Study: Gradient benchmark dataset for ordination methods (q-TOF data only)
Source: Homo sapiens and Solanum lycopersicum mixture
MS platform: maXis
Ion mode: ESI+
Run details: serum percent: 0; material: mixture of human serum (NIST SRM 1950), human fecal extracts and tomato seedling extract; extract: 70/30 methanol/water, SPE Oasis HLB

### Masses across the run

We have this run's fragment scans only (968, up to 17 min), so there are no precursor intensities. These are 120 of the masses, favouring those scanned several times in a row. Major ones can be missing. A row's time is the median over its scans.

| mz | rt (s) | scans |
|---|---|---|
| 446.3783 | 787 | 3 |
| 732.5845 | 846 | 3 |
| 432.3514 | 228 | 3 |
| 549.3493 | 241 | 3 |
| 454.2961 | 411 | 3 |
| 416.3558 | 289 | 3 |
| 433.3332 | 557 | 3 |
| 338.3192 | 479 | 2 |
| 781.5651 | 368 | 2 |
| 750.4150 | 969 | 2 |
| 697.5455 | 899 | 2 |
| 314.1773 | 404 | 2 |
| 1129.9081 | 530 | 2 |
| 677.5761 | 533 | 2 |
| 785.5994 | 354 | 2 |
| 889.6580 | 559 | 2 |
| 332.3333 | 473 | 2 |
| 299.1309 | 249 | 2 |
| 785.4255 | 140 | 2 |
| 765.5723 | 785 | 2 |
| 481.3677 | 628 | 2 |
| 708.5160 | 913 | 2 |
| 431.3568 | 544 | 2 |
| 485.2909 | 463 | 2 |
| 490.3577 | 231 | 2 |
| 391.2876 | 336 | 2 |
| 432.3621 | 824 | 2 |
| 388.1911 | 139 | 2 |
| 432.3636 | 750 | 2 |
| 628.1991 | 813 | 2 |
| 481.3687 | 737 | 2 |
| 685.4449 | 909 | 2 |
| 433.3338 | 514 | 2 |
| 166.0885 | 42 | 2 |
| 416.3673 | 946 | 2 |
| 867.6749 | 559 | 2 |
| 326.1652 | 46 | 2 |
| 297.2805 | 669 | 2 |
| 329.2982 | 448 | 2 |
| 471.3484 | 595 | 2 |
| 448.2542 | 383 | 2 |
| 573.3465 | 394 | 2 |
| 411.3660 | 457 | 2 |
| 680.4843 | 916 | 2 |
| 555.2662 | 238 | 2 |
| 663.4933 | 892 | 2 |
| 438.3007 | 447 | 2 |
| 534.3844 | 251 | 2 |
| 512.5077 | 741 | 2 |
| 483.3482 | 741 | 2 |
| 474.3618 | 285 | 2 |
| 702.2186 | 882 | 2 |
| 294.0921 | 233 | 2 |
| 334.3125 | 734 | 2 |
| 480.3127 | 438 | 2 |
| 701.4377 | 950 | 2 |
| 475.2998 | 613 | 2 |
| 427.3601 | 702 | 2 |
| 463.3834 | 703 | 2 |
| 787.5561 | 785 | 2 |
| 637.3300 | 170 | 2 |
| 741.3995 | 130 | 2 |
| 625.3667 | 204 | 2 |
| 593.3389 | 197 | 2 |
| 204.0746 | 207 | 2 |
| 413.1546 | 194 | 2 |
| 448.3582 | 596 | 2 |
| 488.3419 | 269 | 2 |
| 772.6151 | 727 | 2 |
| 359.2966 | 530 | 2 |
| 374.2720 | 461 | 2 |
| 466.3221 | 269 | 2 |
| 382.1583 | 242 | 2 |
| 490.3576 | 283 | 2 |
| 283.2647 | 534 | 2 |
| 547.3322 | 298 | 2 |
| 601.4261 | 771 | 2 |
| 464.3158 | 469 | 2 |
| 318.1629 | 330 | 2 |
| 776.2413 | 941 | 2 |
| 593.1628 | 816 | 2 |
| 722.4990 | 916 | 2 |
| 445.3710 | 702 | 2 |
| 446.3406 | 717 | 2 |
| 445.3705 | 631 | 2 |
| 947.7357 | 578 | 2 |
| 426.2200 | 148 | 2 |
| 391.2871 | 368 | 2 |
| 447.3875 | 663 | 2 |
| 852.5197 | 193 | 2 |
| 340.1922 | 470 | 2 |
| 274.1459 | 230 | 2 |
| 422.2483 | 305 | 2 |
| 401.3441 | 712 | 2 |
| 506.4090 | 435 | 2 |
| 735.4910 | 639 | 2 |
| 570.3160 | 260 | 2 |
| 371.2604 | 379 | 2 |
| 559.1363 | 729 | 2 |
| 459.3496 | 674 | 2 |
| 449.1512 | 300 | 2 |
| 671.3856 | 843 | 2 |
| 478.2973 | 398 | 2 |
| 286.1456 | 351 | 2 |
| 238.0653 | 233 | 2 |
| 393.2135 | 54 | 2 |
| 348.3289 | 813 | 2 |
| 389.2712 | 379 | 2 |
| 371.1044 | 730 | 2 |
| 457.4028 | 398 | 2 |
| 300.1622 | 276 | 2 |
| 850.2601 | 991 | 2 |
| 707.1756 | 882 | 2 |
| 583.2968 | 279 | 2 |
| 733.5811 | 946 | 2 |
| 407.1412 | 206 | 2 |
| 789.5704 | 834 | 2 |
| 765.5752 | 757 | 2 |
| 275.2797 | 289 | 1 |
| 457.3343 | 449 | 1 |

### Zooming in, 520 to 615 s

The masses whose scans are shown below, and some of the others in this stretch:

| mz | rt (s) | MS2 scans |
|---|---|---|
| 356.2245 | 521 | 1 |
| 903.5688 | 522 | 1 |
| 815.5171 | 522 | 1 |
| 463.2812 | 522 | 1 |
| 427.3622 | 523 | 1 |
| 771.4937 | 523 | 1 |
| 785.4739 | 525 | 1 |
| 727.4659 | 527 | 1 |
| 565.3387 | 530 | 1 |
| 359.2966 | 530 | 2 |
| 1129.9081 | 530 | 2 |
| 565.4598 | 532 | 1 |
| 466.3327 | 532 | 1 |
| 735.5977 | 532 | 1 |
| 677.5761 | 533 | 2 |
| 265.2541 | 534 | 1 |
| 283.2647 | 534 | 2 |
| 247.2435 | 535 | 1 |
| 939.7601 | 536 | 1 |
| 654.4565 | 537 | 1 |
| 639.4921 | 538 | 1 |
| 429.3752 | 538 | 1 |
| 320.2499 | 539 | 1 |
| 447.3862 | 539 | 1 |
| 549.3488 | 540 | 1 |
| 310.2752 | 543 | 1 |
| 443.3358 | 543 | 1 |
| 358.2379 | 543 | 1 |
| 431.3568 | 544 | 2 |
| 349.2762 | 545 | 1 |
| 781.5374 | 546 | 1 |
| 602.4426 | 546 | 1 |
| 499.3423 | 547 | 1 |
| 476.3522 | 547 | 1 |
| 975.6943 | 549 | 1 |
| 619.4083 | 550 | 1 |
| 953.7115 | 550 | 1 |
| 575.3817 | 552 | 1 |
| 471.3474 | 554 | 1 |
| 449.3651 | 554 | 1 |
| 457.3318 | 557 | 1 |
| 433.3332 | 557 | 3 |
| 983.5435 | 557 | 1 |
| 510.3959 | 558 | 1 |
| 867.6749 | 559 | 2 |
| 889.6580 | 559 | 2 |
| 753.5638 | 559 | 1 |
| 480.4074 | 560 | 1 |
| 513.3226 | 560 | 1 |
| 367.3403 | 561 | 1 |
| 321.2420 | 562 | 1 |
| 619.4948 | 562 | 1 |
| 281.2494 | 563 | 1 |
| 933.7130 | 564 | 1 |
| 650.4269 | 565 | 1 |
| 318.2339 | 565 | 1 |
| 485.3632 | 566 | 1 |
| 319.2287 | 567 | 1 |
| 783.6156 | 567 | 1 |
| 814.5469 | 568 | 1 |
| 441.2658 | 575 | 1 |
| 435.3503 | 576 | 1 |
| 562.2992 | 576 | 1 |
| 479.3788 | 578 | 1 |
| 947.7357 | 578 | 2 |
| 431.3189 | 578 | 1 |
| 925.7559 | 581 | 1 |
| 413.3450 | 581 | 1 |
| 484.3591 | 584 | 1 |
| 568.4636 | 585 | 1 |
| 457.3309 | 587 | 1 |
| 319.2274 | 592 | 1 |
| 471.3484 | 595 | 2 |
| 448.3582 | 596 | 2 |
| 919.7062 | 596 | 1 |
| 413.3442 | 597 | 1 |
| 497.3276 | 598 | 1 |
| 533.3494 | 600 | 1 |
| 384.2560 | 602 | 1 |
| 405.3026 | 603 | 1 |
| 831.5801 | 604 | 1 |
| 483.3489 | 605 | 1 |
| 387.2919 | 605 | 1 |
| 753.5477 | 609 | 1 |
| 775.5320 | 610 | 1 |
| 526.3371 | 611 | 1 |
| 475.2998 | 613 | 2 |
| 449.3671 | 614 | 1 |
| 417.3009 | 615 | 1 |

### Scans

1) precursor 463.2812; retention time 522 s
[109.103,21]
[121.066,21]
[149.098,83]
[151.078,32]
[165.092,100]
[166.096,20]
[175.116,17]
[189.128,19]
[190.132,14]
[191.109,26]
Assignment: Unassigned.

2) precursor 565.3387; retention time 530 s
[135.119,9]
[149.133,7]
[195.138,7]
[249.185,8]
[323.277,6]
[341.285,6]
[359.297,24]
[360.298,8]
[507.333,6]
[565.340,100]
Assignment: Unknown.

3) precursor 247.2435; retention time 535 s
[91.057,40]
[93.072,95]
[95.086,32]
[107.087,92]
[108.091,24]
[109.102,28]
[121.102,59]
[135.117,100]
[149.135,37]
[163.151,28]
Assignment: Tentative composition C18H31+. This ion alone may not settle the call.

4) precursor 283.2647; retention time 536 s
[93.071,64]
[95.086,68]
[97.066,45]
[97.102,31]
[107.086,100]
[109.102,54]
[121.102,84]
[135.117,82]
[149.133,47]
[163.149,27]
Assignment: Tentative composition C18H35O2+. This ion alone may not settle the call. Confidence 0.63.

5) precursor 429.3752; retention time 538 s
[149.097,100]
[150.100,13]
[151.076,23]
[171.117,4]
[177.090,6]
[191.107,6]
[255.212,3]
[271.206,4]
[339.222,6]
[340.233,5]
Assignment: Tentative composition C29H49O2+. A better scan would help confirm this.

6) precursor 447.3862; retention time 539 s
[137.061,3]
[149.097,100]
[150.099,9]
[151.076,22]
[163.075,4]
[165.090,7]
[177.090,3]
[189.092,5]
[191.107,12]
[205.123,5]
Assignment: Tentative composition C29H51O3+. This ion alone may not settle the call.

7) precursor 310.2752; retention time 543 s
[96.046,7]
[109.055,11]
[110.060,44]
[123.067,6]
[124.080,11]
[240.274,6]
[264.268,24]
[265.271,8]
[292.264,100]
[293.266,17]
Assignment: Peaks explained: 292.264 C19H34NO+, 264.268 C18H34N+, 110.060 C6H8NO+. Ion formula C19H36NO2+; adduct and structure open. Confidence 0.97.

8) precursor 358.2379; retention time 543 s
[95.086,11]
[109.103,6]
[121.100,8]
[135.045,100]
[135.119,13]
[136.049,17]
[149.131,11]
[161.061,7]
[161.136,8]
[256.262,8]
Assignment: Assigned ions: 121.100 C9H13+, 95.086 C7H11+. Tentative composition C20H33NNaO3+.

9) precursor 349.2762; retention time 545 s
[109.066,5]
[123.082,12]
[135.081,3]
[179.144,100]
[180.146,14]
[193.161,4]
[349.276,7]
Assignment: Ion formula C22H37O3+; adduct and structure open. A better scan would help confirm this.

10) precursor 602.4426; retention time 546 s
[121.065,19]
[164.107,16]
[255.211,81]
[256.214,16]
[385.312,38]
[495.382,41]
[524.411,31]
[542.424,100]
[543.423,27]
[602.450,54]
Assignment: Low-mass fragments fit 164.107 C10H14NO+.

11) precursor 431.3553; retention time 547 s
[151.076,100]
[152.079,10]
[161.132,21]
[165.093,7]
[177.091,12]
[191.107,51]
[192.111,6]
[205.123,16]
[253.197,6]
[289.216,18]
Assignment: Assigned ions: 289.216 C19H29O2+, 205.123 C13H17O2+, 191.107 C12H15O2+, 177.091 C11H13O2+, 161.132 C12H17+. Tentative composition C28H47O3+. Confidence 0.82. Likely class: Prenol lipids.
Candidates for C28H46O3 [M+H]+, with the chance of each: Cc1c(O)cc2c(c1C)OC(C)(CCCC(C)CCCC(C)CCCC(C)C=O)CC2 (in silico) (13%); Cc1c(O)cc2c(c1C)OC(C)(CCCC(C)CCCC(C)CCC1OC1(C)C)CC2 (in silico) (4%); not listed (83%)

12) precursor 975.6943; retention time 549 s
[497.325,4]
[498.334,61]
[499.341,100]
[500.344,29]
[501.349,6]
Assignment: Tentative composition C58H96NaO10+. Confidence 0.77. Likely class: Prenol lipids.

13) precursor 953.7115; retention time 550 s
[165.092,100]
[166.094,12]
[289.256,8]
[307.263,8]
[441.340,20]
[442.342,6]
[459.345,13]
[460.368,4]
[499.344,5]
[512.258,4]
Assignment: Fragments: 459.345 C29H47O4+, 307.263 C20H35O2+. Ion formula C58H97O10+; adduct and structure open.

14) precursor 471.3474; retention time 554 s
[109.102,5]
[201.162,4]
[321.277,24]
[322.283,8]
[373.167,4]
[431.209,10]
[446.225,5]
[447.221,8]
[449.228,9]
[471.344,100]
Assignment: Tentative composition C28H48NaO4+.

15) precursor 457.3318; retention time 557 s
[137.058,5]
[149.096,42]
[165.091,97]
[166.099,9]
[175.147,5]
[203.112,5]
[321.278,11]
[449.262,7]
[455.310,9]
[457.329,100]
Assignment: Low-mass fragments fit 165.091 C10H13O2+, 149.096 C10H13O+.

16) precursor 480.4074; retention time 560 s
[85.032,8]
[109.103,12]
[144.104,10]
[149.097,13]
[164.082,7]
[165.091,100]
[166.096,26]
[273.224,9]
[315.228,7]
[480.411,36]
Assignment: Tentative composition C29H54NO4+. Confidence 0.62.

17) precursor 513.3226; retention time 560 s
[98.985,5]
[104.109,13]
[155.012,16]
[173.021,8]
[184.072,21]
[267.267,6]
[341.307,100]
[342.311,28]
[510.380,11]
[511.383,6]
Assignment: Peaks explained: 267.267 C18H35O+, 173.021 C3H10O6P+. Ion formula C24H50O9P+; adduct and structure open.

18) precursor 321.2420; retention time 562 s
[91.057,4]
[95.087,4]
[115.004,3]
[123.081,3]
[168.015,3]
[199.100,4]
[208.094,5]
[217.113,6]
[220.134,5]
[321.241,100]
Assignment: Ion formula C18H34NaO3+; adduct and structure open. This ion alone may not settle the call.

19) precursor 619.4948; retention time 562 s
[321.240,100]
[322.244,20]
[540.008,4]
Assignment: Tentative composition C36H68NaO6+. Confidence 0.82.

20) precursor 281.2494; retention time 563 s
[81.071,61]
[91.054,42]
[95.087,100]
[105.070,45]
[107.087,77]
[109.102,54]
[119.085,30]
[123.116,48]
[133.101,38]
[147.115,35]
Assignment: Ion formula C18H33O2+; adduct and structure open. Confidence 0.98. Likely class: Fatty Acyls. A better scan would help confirm this.

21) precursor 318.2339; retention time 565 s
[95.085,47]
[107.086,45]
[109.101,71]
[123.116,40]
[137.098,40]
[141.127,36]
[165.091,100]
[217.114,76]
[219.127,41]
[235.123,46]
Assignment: Low-mass fragments fit 109.101 C8H13+, 95.085 C7H11+.

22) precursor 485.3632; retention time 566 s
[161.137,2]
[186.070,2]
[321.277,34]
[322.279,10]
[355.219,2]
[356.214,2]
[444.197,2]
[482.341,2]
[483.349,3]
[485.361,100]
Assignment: Tentative composition C29H50NaO4+. This ion alone may not settle the call. Confidence 0.71.

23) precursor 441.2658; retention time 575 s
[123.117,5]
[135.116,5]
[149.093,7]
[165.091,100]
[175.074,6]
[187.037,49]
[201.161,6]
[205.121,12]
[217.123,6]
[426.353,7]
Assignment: Tentative composition C27H37O5+. This spectrum alone may not be enough to confirm it. Confidence 0.55.

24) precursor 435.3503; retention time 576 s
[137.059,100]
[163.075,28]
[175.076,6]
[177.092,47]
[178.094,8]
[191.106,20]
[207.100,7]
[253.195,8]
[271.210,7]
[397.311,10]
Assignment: Tentative composition C27H47O4+. A better scan would help confirm this. Confidence 0.71.
Candidates for C27H46O4 [M+H]+, with the chance of each: [16]-Gingerol, CCCCCCCCCCCCCCCC(O)CC(=O)CCc1ccc(O)c(OC)c1 (22%); Cc1cc(O)cc2c1OC(C)(CCCC(C)CCCC(C)CCCC(CO)CO)CC2 (3%); not listed (75%)

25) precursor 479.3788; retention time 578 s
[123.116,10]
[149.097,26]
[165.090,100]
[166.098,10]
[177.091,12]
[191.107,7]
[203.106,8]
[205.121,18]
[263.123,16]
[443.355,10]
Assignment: Losses from the precursor: 2 H2O to 443.355. Tentative composition C29H51O5+. This ion alone may not settle the call. Confidence 0.55.

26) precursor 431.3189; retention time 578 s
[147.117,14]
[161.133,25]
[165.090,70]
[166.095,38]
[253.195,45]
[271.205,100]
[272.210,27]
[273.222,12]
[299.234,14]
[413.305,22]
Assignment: Losses from the precursor: H2O to 413.305. Ion formula C27H43O4+; adduct and structure open. A better scan would help confirm this. Confidence 0.93.

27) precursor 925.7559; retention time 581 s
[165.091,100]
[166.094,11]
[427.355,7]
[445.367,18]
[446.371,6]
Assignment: Assigned ions: 445.367 C29H49O3+, 165.091 C10H13O2+. Tentative composition C58H101O8+. Confidence 0.80. Likely class: Prenol lipids.
Candidates for C29H50O4 [2M+H]+, with the chance of each: Cc1c(C)c2c(c(C)c1O)CCC(C)(CCCC(C)CCCC(C)(O)CCCC(C)(C)O)O2 (24%); CC1=C(C)C(=O)C(CCC(C)(O)CCCC(C)CCCC(C)CCCC(C)CO)=C(C)C1=O (10%); CC1=C(C)C(=O)C(CCC(C)(O)CCCC(C)CCCC(C)CCCC(C)(C)O)=C(C)C1=O (5%); Cc1c(C)c2c(c(C)c1O)CCC(C)(CCCC(C)CC(O)CC(C)CCCC(C)(C)O)O2 (4%); not listed (57%)

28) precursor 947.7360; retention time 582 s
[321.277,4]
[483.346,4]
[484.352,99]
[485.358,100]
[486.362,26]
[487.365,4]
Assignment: Tentative composition C58H100NaO8+. This ion alone may not settle the call. Confidence 0.79.

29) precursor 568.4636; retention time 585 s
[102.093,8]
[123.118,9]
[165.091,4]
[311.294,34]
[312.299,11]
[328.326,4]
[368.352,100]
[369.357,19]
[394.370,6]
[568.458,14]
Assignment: C33H62NO6+; most likely C33H61NO6 as [M+H]+. No structure assigned. A better scan would help confirm this. Confidence 0.78.
Candidates for C33H61NO6 [M+H]+, with the chance of each: CCCCCCCCCCCCCCCCCC(=O)OCCN1C(C)(C)CC(OC(=O)CCC(=O)O)CC1(C)C (in silico) (16%); not listed (84%)

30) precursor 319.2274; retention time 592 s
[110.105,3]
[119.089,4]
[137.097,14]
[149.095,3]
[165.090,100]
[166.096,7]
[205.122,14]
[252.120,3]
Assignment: Tentative composition C20H31O3+. A better scan would help confirm this.

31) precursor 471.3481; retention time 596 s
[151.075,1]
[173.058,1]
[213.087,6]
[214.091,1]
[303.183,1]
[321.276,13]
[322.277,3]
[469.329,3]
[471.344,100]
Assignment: Peaks explained: 321.276 C19H38NaO2+, 213.087 C12H14NaO2+, 151.075 C9H11O2+. C28H48NaO4+; most likely C28H48O4 as [M+Na]+. No structure assigned. Confidence 0.73.
Candidates for C28H48O4 [M+Na]+, with the chance of each: Cc1c(O)cc2c(c1C)OC(C)(CCCC(C)CCCC(C)(O)CCCC(C)(C)O)CC2 (in silico) (14%); not listed (86%)

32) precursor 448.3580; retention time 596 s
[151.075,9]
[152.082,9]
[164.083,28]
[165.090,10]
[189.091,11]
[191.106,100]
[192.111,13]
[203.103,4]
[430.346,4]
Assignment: Tentative formulas, best first: C24H51NO4P+ 0.56; C26H46N3O3+ 0.09. Top candidate: [M+H]+ of C24H50NO4P.

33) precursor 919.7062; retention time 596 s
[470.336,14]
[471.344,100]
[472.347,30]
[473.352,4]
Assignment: Elutes with scan 31, and together they fit one molecule, C28H48O4, as [M+Na]+ there and [2M+Na]+ here. So this ion is probably C56H96NaO8+.

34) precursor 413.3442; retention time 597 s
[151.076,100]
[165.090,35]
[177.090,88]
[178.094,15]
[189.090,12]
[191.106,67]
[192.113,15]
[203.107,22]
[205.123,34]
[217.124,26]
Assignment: Not annotated.

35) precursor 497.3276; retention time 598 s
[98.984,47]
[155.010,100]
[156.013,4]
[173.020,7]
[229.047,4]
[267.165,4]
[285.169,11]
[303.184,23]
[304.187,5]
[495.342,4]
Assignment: Fragments: 229.047 C6H14O7P+, 173.020 C3H10O6P+, 155.010 C3H8O5P+, 98.984 H4O4P+. A weak lead: LPG O-18:1, C24H49O8P, [M+H]+. Confidence 0.59.

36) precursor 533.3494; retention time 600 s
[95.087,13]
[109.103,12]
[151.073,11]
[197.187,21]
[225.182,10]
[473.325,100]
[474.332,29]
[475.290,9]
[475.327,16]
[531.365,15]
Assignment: Losses from the precursor: C2H4O2 to 473.325. Peaks explained: 473.325 C29H45O5+, 225.182 C12H26NaO2+, 151.073 C7H12NaO2+. Tentative composition C29H50NaO7+. Confidence 0.80.

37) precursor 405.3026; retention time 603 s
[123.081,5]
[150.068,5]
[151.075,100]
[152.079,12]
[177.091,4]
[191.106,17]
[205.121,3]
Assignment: Assigned product ions: 191.106 C12H15O2+, 151.075 C9H11O2+, 123.081 C8H11O+. [M+H]+ of C25H40O4; a weak lead is 11'-Carboxy-gamma-chromanol, Cc1c(O)cc2c(c1C)OC(C)(CCCC(C)CCCC(C)CCC(=O)O)CC2 or something close to it. Confidence 0.52. Likely class: Prenol lipids.
Candidates for C25H40O4 [M+H]+, with the chance of each: 11'-Carboxy-gamma-chromanol, Cc1c(O)cc2c(c1C)OC(C)(CCCC(C)CCCC(C)CCC(=O)O)CC2 (46%); not listed (54%)

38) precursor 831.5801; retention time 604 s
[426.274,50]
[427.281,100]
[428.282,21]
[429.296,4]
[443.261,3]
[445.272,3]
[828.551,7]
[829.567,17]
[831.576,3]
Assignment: Elutes with scan 37, and together they fit one molecule, C25H40O4, as [M+H]+ there and [2M+Na]+ here. [2M+Na]+ of C25H40O4; a weak lead is 11'-Carboxy-gamma-chromanol, Cc1c(O)cc2c(c1C)OC(C)(CCCC(C)CCCC(C)CCC(=O)O)CC2 or something close to it. This ion alone may not settle the call. Confidence 0.63.

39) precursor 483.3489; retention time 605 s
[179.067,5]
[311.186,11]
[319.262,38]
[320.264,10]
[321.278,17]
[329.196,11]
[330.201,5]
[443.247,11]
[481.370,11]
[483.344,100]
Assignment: Unassigned.

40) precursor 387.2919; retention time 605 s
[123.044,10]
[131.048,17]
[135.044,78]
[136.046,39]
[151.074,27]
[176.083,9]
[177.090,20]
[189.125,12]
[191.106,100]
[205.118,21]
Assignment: Ion formula C25H39O3+; adduct and structure open. A better scan would help confirm this. Confidence 0.97.
Candidates for C25H38O3 [M+H]+, with the chance of each: Dexanabinol, CCCCCCC(C)(C)c1cc(O)c2c(c1)OC(C)(C)C1CC=C(CO)CC21 (24%); CCCCCCC(C)(C)c1cc(O)c2c(c1)OC(C)(C)C1CCC(C=O)CC21 (5%); 18-(1,3-benzodioxol-5-yl)octadec-17-en-2-one, CC(=O)CCCCCCCCCCCCCCC=Cc1ccc2c(c1)OCO2 (3%); not listed (68%)

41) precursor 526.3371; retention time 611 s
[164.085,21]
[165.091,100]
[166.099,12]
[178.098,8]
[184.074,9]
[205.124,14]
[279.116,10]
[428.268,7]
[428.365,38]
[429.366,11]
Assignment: Low-mass fragments fit 165.091 C10H13O2+.

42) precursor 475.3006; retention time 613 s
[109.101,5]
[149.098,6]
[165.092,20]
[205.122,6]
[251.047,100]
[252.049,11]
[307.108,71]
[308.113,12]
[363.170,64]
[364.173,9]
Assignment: Peaks explained: 307.108 C16H20O4P+, 251.047 C12H12O4P+. Tentatively bis(2,4-ditert-butylphenyl) hydrogen phosphate, CC(C)(C)c1ccc(OP(=O)(O)Oc2ccc(C(C)(C)C)cc2C(C)(C)C)c(C(C)(C)C)c1 (C28H43O4P, [M+H]+). Confidence 0.68. Likely class: Organic phosphoric acids and derivatives.
Candidates for C28H43O4P [M+H]+, with the chance of each: bis(2,4-ditert-butylphenyl) hydrogen phosphate, CC(C)(C)c1ccc(OP(=O)(O)Oc2ccc(C(C)(C)C)cc2C(C)(C)C)c(C(C)(C)C)c1 (68%); not listed (32%)

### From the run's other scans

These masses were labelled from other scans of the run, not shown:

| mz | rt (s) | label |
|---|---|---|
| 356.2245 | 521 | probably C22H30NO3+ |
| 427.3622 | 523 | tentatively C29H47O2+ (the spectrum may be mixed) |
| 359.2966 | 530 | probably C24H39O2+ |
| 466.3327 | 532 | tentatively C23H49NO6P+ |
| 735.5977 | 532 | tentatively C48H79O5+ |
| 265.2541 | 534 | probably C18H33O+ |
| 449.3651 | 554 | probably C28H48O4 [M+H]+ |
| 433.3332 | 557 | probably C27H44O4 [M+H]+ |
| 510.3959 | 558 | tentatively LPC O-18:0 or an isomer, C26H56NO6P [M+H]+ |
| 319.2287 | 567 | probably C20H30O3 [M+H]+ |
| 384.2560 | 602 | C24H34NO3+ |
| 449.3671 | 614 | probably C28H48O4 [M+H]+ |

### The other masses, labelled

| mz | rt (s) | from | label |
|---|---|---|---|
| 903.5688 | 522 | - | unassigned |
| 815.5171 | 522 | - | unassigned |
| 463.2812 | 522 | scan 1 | unassigned |
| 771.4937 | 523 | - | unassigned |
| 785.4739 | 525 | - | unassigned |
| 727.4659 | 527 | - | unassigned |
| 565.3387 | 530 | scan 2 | unassigned |
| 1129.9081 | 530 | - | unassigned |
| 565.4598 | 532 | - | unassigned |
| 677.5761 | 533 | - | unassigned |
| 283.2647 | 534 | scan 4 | tentatively C18H35O2+ |
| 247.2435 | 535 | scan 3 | tentatively C18H31+ |
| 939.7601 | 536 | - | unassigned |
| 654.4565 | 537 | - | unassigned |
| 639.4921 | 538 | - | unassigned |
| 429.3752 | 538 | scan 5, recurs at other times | tentatively C29H49O2+ (perhaps background, or a peak's tail) |
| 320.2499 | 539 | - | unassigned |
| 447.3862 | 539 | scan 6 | tentatively C29H51O3+ |
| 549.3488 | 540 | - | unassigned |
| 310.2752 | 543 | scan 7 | C19H36NO2+ |
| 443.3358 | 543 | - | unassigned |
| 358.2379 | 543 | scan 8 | tentatively C20H33NNaO3+ |
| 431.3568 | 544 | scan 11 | tentatively C28H47O3+ |
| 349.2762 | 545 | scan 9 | probably C22H37O3+ |
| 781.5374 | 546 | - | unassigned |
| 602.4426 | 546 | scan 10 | unassigned |
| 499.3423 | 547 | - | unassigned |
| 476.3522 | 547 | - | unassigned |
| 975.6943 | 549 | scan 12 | tentatively C58H96NaO10+ |
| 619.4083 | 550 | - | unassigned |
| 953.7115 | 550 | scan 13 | probably C58H97O10+ |
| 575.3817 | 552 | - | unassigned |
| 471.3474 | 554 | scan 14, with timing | probably [M+Na]+ of the molecule that gives 449.3651 (C28H48O4) |
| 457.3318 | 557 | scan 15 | unassigned |
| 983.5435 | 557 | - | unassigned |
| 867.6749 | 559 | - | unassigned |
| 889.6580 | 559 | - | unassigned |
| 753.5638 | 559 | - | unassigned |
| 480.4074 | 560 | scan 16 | tentatively C29H54NO4+ |
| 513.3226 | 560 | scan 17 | probably C24H50O9P+ |
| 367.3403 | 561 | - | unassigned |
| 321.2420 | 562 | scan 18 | probably C18H34NaO3+ |
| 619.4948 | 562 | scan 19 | tentatively C36H68NaO6+ |
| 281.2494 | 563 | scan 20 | probably C18H33O2+ |
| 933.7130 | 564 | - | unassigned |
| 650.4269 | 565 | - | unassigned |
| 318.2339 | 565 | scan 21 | unassigned |
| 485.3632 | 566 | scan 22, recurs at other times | tentatively C29H50NaO4+ (perhaps background, or a peak's tail) |
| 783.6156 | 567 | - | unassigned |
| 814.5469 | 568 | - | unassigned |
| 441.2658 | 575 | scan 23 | tentatively C27H37O5+ |
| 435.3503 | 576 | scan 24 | tentatively C27H47O4+ |
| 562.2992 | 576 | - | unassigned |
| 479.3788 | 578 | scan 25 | tentatively C29H51O5+ |
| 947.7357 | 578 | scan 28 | tentatively C58H100NaO8+ |
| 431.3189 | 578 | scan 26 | probably C27H43O4+ |
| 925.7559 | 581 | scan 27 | tentatively C58H101O8+ |
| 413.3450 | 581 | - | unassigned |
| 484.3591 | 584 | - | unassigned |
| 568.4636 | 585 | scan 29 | probably C33H61NO6 [M+H]+ |
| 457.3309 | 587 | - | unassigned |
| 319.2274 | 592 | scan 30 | tentatively C20H31O3+ |
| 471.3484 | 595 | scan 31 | probably C28H48O4 [M+Na]+ |
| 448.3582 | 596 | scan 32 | unassigned |
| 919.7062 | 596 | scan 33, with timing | probably [2M+Na]+ of the molecule that gives 471.3484 (C28H48O4) |
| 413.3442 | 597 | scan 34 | unassigned |
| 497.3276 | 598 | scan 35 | tentatively LPG O-18:1, C24H49O8P [M+H]+ |
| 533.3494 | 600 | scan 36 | tentatively C29H50NaO7+ |
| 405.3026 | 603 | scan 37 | tentatively 11'-Carboxy-gamma-chromanol or an isomer, C25H40O4 [M+H]+ |
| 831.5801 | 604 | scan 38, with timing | probably [2M+Na]+ of the molecule that gives 405.3026 (tentatively 11'-Carboxy-gamma-chromanol or an isomer) |
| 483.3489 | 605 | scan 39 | unassigned |
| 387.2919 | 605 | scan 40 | probably C25H39O3+ |
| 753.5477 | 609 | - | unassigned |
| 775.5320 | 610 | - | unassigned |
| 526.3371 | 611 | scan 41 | unassigned |
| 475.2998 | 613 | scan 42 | tentatively bis(2,4-ditert-butylphenyl) hydrogen phosphate, C28H43O4P [M+H]+, usually a lab contaminant |
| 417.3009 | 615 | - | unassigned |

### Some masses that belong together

- At 554 s, 2 masses probably come from one molecule, C28H48O4: 449.3651 [M+H]+ and 471.3474 [M+Na]+.
- At 595 s, 2 masses probably come from one molecule, C28H48O4: 471.3484 [M+Na]+ and 919.7062 [2M+Na]+.
- At 603 s, 2 masses probably come from one molecule, tentatively 11'-Carboxy-gamma-chromanol or an isomer (C25H40O4): 405.3026 [M+H]+ and 831.5801 [2M+Na]+.